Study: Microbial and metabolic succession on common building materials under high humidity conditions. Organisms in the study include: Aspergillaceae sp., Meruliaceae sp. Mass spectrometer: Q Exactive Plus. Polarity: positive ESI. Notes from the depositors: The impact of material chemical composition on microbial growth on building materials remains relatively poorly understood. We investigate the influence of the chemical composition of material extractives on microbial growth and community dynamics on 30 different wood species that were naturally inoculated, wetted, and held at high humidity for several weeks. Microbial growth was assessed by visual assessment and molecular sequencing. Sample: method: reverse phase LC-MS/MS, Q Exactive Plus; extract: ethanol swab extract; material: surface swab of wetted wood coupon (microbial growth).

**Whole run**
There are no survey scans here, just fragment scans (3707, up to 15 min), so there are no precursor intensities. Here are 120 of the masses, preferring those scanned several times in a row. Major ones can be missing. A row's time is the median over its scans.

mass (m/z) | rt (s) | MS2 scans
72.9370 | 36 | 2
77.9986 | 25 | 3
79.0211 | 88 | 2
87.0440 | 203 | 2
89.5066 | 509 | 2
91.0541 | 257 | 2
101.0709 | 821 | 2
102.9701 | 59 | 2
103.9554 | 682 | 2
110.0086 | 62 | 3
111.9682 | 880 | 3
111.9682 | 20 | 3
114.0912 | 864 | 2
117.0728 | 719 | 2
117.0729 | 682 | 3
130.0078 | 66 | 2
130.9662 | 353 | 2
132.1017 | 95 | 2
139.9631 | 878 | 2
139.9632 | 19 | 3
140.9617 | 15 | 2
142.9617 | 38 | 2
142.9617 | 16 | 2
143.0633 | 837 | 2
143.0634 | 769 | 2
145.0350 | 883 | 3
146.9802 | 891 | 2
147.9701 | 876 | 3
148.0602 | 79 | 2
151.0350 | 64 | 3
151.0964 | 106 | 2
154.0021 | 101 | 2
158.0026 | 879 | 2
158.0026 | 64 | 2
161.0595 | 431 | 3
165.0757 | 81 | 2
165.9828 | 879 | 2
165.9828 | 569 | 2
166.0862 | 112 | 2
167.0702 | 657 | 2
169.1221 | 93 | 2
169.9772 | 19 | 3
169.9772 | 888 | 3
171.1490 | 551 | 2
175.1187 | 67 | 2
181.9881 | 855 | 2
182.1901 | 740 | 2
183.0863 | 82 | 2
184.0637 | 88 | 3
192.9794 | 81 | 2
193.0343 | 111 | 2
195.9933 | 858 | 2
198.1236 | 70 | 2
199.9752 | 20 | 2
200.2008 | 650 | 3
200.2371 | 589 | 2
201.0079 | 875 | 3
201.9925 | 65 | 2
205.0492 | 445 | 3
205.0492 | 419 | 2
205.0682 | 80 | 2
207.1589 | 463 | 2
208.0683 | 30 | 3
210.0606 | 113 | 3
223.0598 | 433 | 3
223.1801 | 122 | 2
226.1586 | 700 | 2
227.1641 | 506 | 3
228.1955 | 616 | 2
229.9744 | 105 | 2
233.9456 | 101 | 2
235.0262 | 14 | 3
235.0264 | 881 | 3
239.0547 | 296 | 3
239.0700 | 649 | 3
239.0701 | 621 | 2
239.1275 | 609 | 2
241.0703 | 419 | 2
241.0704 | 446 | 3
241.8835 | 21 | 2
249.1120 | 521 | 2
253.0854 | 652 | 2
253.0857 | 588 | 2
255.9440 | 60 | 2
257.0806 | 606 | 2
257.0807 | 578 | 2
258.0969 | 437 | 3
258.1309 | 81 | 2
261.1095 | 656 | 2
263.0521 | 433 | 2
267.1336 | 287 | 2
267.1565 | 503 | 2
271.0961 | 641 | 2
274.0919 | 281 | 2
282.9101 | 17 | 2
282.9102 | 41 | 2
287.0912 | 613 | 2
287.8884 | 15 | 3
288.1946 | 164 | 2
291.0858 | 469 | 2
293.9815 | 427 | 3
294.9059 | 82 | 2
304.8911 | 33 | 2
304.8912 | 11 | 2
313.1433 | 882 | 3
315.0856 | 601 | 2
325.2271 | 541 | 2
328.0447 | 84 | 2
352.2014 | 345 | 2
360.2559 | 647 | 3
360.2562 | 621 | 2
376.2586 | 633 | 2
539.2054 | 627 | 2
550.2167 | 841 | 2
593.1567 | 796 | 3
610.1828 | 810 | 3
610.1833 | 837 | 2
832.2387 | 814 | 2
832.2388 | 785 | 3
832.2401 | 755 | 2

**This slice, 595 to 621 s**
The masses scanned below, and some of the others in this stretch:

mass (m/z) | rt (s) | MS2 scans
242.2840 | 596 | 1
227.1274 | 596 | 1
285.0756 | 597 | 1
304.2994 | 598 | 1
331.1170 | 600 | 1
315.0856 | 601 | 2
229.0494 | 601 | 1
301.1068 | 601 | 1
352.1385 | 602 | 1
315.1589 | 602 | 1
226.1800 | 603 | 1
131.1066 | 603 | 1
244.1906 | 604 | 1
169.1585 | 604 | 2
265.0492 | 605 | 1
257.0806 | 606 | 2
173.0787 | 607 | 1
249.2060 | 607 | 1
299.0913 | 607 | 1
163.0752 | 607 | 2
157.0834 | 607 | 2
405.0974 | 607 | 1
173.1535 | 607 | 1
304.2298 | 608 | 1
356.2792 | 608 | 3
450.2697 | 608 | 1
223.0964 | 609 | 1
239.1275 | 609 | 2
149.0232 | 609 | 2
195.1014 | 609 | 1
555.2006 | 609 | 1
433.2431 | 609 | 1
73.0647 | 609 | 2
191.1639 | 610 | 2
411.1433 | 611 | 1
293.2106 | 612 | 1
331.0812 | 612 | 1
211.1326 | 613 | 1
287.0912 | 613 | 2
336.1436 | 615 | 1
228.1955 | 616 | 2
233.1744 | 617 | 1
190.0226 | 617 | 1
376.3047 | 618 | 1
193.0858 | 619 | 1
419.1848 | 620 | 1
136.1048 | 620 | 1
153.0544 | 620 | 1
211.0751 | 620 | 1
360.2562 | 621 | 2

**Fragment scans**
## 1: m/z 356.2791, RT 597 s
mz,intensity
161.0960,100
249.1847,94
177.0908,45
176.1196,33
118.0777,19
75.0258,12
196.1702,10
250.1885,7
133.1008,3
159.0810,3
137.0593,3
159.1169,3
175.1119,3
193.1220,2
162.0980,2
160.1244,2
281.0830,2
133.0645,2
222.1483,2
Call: [M+NH4]+ of C20H34O4; best candidate, uncertain: 1,4-bis(2-tert-butylperoxypropan-2-yl)benzene, CC(C)(C)OOC(C)(C)c1ccc(C(C)(C)OOC(C)(C)C)cc1. Confidence 0.56.
Structure candidates for C20H34O4 [M+NH4]+, most likely first: 1,4-bis(2-tert-butylperoxypropan-2-yl)benzene, CC(C)(C)OOC(C)(C)c1ccc(C(C)(C)OOC(C)(C)C)cc1, p=0.56; not listed, p=0.44
Peak formulas, by exact mass: 118.0777 = C9H10+•; 161.0960 = C11H13O+; 176.1196 = C12H16O+•; 177.0908 = C11H13O2+; 196.1702 = C12H22NO+

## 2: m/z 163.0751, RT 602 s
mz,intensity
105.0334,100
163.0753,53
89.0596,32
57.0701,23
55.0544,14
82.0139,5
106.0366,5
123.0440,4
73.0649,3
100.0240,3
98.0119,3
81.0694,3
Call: The ion is C10H11O2+. May be an in-source fragment. Confidence 1.00.
Peak formulas, by exact mass: 55.0544 = C4H7+; 105.0334 = C7H5O+ (C3H6O lost); 163.0753 = C10H11O2+ precursor

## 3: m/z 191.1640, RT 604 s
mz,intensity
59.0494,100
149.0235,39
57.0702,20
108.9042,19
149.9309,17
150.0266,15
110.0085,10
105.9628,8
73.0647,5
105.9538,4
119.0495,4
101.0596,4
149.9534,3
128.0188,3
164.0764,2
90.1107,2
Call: Likely formula C10H22O3 ([M+H]+, ion C10H23O3+). Confidence 0.95. Class: Organooxygen compounds.
Structure candidates for C10H22O3 [M+H]+, most likely first: 1-(1-butoxypropan-2-yloxy)propan-2-ol, CCCCOCC(C)OCC(C)O, p=0.17; 3-(3-butoxypropoxy)propan-1-ol, CCCCOCCCOCCCO (in silico), p=0.03; not listed, p=0.80
Peak formulas, by exact mass: 57.0702 = C4H9+; 59.0494 = C3H7O+; 73.0647 = C4H9O+

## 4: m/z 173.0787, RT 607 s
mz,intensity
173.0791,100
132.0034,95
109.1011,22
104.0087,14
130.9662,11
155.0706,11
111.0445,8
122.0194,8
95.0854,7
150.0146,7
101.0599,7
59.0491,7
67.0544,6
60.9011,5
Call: Best ion formula, uncertain: C6H14NaO4+. This spectrum alone may not be enough to confirm it. Some main peaks are unassigned, so the spectrum may be mixed.

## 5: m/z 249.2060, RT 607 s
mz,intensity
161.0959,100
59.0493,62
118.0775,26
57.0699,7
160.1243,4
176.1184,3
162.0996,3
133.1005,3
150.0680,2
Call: Small ions: 59.0493 C3H7O+, 57.0699 C4H9+.

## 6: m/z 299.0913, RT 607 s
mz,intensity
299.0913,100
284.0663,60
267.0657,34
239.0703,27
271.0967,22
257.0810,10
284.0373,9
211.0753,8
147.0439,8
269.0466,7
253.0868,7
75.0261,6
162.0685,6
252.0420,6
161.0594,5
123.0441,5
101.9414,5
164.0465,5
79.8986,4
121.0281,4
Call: Likely formula C17H14O5 ([M+H]+, ion C17H15O5+). Confidence 0.74.
Structure candidates for C17H14O5 [M+H]+, most likely first: COc1cc(-c2coc3ccccc3c2=O)c(OC)cc1O (in silico), p=0.11; 3-(2-hydroxy-4,5-dimethoxyphenyl)chromen-4-one, COc1cc(O)c(-c2coc3ccccc3c2=O)cc1OC, p=0.05; COc1cc(OC)c(-c2coc3ccccc3c2=O)cc1O (in silico), p=0.03; not listed, p=0.81
Peak formulas, by exact mass: 121.0281 = C7H5O2+; 123.0441 = C7H7O2+; 147.0439 = C9H7O2+; 161.0594 = C10H9O2+; 211.0753 = C14H11O2+ (C3H4O3 lost); 239.0703 = C15H11O3+ (C2H4O2 lost); 257.0810 = C15H13O4+ (C2H2O lost); 267.0657 = C16H11O4+ (CH4O lost); 271.0967 = C16H15O4+ (CO lost); 299.0913 = C17H15O5+ precursor

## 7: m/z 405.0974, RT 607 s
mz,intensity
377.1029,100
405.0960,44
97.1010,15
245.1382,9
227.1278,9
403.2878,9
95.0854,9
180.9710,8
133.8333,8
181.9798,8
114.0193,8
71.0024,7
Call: Losses from the precursor: CO to 377.1029. Small ions: 97.1010 C7H13+, 95.0854 C7H11+. Ranked ion formulas (unconfirmed): C18H22NaO7S+ 0.42.

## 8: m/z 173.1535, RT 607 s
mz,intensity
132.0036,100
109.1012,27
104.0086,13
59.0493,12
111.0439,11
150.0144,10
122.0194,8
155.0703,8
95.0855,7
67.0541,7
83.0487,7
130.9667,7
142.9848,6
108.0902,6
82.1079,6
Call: Likely formula C10H20O2 ([M+H]+, ion C10H21O2+).

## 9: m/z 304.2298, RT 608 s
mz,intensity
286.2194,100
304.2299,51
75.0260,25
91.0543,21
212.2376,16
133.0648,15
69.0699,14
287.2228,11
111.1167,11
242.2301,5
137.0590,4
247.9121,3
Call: Losses from the precursor: H2O to 286.2194. Ranked ion formulas (unconfirmed): C16H34NO2S+ 0.52. If right, neutral C16H33NO2S, [M+H]+. Under C16H34NO2S+: assigned ions: 286.2194 C16H32NOS+, 212.2376 C14H30N+, 111.1167 C8H15+, 91.0543 C7H7+, 75.0260 C3H7S+, 69.0699 C5H9+.

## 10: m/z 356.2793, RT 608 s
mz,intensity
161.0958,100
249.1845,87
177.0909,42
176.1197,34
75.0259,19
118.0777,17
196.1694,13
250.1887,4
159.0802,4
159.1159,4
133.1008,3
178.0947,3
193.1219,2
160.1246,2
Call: [M+NH4]+ of C20H34O4; best candidate, uncertain: 1,4-bis(2-tert-butylperoxypropan-2-yl)benzene, CC(C)(C)OOC(C)(C)c1ccc(C(C)(C)OOC(C)(C)C)cc1. Confidence 0.56.
Structure candidates for C20H34O4 [M+NH4]+, most likely first: 1,4-bis(2-tert-butylperoxypropan-2-yl)benzene, CC(C)(C)OOC(C)(C)c1ccc(C(C)(C)OOC(C)(C)C)cc1, p=0.56; not listed, p=0.44
Peak formulas, by exact mass: 118.0777 = C9H10+•; 161.0958 = C11H13O+; 176.1197 = C12H16O+•; 177.0909 = C11H13O2+; 196.1694 = C12H22NO+

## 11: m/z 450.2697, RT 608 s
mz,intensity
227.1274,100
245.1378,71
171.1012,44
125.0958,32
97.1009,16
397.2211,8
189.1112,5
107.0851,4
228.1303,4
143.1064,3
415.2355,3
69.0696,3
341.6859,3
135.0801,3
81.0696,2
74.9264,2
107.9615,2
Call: Best ion formula, uncertain: C21H40NO9+.
Peak formulas, by exact mass: 97.1009 = C7H13+; 107.0851 = C8H11+; 125.0958 = C8H13O+; 171.1012 = C9H15O3+; 189.1112 = C9H17O4+; 227.1274 = C12H19O4+; 245.1378 = C12H21O5+; 397.2211 = C21H33O7+ (2 H2O + NH3 lost)

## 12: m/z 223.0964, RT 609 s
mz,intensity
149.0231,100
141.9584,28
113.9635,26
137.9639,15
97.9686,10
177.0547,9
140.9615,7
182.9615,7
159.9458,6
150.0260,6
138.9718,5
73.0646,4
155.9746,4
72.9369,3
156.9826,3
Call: [M+H]+ of C12H14O4; best candidate, uncertain: Diethyl phthalate, CCOC(=O)c1ccccc1C(=O)OCC. Confidence 0.63. Class: Benzene and substituted derivatives.
Structure candidates for C12H14O4 [M+H]+, most likely first: Diethyl phthalate, CCOC(=O)c1ccccc1C(=O)OCC, p=0.63; not listed, p=0.37
Peak formulas, by exact mass: 149.0231 = C8H5O3+ (C4H10O lost); 177.0547 = C10H9O3+ (C2H6O lost)

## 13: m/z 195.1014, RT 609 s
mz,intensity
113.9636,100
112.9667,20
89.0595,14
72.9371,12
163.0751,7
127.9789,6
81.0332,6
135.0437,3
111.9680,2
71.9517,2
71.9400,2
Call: Likely formula C11H14O3 ([M+H]+, ion C11H15O3+). Some main peaks are unassigned, so the spectrum may be mixed.

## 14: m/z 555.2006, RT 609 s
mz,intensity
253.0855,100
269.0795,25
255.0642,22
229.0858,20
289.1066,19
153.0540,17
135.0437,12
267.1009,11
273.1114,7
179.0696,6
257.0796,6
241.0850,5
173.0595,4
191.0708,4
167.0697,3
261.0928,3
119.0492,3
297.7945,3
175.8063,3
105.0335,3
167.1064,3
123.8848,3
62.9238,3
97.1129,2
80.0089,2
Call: Ranked ion formulas (unconfirmed): C33H31O8+ 0.71; C21H35N2O15+ 0.09. Under C33H31O8+: fragments: 289.1066 C16H17O5+, 273.1114 C16H17O4+, 269.0795 C16H13O4+, 267.1009 C17H15O3+, 257.0796 C15H13O4+, 255.0642 C15H11O4+, 253.0855 C16H13O3+, 241.0850 C15H13O3+, 229.0858 C14H13O3+, 179.0696 C10H11O3+, 173.0595 C11H9O2+, 153.0540 C8H9O3+, 135.0437 C8H7O2+.

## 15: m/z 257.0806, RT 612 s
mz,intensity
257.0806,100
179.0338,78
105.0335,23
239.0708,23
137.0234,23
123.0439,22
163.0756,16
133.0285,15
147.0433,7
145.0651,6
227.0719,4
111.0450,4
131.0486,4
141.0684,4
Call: Likely formula C15H12O4 ([M+H]+, ion C15H13O4+). Confidence 0.95.
Structure candidates for C15H12O4 [M+H]+, most likely first: 1-phenyl-3-(2,4,5-trihydroxyphenyl)prop-2-en-1-one, O=C(C=Cc1cc(O)c(O)cc1O)c1ccccc1, p=0.16; not listed, p=0.84
Peak formulas, by exact mass: 105.0335 = C7H5O+; 123.0439 = C7H7O2+; 131.0486 = C9H7O+; 133.0285 = C8H5O2+; 137.0234 = C7H5O3+; 145.0651 = C10H9O+; 147.0433 = C9H7O2+; 179.0338 = C9H7O4+ (C6H6 lost); 239.0708 = C15H11O3+ (H2O lost); 257.0806 = C15H13O4+ precursor

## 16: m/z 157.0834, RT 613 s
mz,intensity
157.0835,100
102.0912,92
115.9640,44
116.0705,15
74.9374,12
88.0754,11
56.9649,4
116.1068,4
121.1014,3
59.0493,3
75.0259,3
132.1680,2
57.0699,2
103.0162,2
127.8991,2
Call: Best ion formula, uncertain: C6H14NaO3+. Some main peaks are unassigned, so the spectrum may be mixed.

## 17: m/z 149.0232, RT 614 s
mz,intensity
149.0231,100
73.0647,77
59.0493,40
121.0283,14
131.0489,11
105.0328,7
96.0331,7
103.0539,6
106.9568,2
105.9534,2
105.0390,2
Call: The ion is C8H5O3+. May be an in-source fragment.

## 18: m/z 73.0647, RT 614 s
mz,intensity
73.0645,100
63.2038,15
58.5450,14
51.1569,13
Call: The ion is C4H9O+. A better scan would help confirm this.

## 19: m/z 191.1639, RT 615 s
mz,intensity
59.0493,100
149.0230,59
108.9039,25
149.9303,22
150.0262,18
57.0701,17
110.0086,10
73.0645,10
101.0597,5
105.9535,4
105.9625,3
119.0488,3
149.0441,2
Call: Likely formula C10H22O3 ([M+H]+, ion C10H23O3+). Some main peaks are unassigned, so the spectrum may be mixed.

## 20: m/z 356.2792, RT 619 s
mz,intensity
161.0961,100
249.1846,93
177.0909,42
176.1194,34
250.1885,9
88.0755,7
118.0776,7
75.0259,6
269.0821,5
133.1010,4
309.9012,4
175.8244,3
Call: [M+NH4]+ of C20H34O4; best candidate, uncertain: 1,4-bis(2-tert-butylperoxypropan-2-yl)benzene, CC(C)(C)OOC(C)(C)c1ccc(C(C)(C)OOC(C)(C)C)cc1. Confidence 0.56.
Structure candidates for C20H34O4 [M+NH4]+, most likely first: 1,4-bis(2-tert-butylperoxypropan-2-yl)benzene, CC(C)(C)OOC(C)(C)c1ccc(C(C)(C)OOC(C)(C)C)cc1, p=0.56; not listed, p=0.44
Peak formulas, by exact mass: 133.1010 = C10H13+; 161.0961 = C11H13O+; 176.1194 = C12H16O+•; 177.0909 = C11H13O2+

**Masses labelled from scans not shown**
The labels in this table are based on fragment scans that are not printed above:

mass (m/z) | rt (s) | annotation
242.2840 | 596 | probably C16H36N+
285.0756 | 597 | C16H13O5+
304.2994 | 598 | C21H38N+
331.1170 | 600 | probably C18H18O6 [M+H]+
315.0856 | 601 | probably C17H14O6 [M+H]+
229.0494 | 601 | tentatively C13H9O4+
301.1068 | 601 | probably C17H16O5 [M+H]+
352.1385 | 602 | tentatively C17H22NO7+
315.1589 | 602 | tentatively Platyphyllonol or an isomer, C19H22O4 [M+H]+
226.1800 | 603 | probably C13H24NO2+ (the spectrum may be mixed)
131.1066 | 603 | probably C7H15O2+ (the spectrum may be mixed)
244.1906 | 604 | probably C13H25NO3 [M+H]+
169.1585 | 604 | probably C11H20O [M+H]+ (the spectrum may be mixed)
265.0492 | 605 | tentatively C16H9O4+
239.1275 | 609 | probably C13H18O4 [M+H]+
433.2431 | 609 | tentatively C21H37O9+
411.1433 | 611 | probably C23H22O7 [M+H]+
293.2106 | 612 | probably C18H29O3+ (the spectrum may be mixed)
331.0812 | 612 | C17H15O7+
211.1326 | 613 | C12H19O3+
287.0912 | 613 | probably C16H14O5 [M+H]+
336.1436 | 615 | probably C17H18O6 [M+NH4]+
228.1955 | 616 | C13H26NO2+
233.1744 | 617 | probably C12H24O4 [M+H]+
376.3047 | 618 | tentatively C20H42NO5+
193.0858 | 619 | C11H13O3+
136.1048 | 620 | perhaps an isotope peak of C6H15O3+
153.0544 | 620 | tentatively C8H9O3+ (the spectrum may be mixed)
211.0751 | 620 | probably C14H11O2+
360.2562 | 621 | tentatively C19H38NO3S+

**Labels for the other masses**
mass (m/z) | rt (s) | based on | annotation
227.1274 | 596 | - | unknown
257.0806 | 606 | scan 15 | probably C15H12O4 [M+H]+
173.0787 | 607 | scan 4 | tentatively C6H14NaO4+ (the spectrum may be mixed)
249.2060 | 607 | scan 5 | unknown
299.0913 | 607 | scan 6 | probably C17H14O5 [M+H]+
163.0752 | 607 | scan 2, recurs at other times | C10H11O2+ (perhaps background, or a peak's tail)
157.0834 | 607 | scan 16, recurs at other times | tentatively C6H14NaO3+ (the spectrum may be mixed) (perhaps background, or a peak's tail)
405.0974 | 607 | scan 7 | unknown
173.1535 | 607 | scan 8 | probably C10H20O2 [M+H]+
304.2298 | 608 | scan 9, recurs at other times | unknown (perhaps background, or a peak's tail)
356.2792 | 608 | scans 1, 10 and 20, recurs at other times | tentatively 1,4-bis(2-tert-butylperoxypropan-2-yl)benzene, C20H34O4 [M+NH4]+, usually a lab contaminant (perhaps background, or a peak's tail)
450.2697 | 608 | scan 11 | tentatively C21H40NO9+
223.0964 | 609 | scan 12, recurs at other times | tentatively Diethyl phthalate, C12H14O4 [M+H]+, usually a lab contaminant (perhaps background, or a peak's tail)
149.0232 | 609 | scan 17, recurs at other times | probably C8H5O3+ (perhaps background, or a peak's tail)
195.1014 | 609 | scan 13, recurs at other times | probably C11H14O3 [M+H]+ (the spectrum may be mixed) (perhaps background, or a peak's tail)
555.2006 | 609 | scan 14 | unknown
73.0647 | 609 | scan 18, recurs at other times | probably C4H9O+ (perhaps background, or a peak's tail)
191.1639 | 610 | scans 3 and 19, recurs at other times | probably C10H22O3 [M+H]+ (perhaps background, or a peak's tail)
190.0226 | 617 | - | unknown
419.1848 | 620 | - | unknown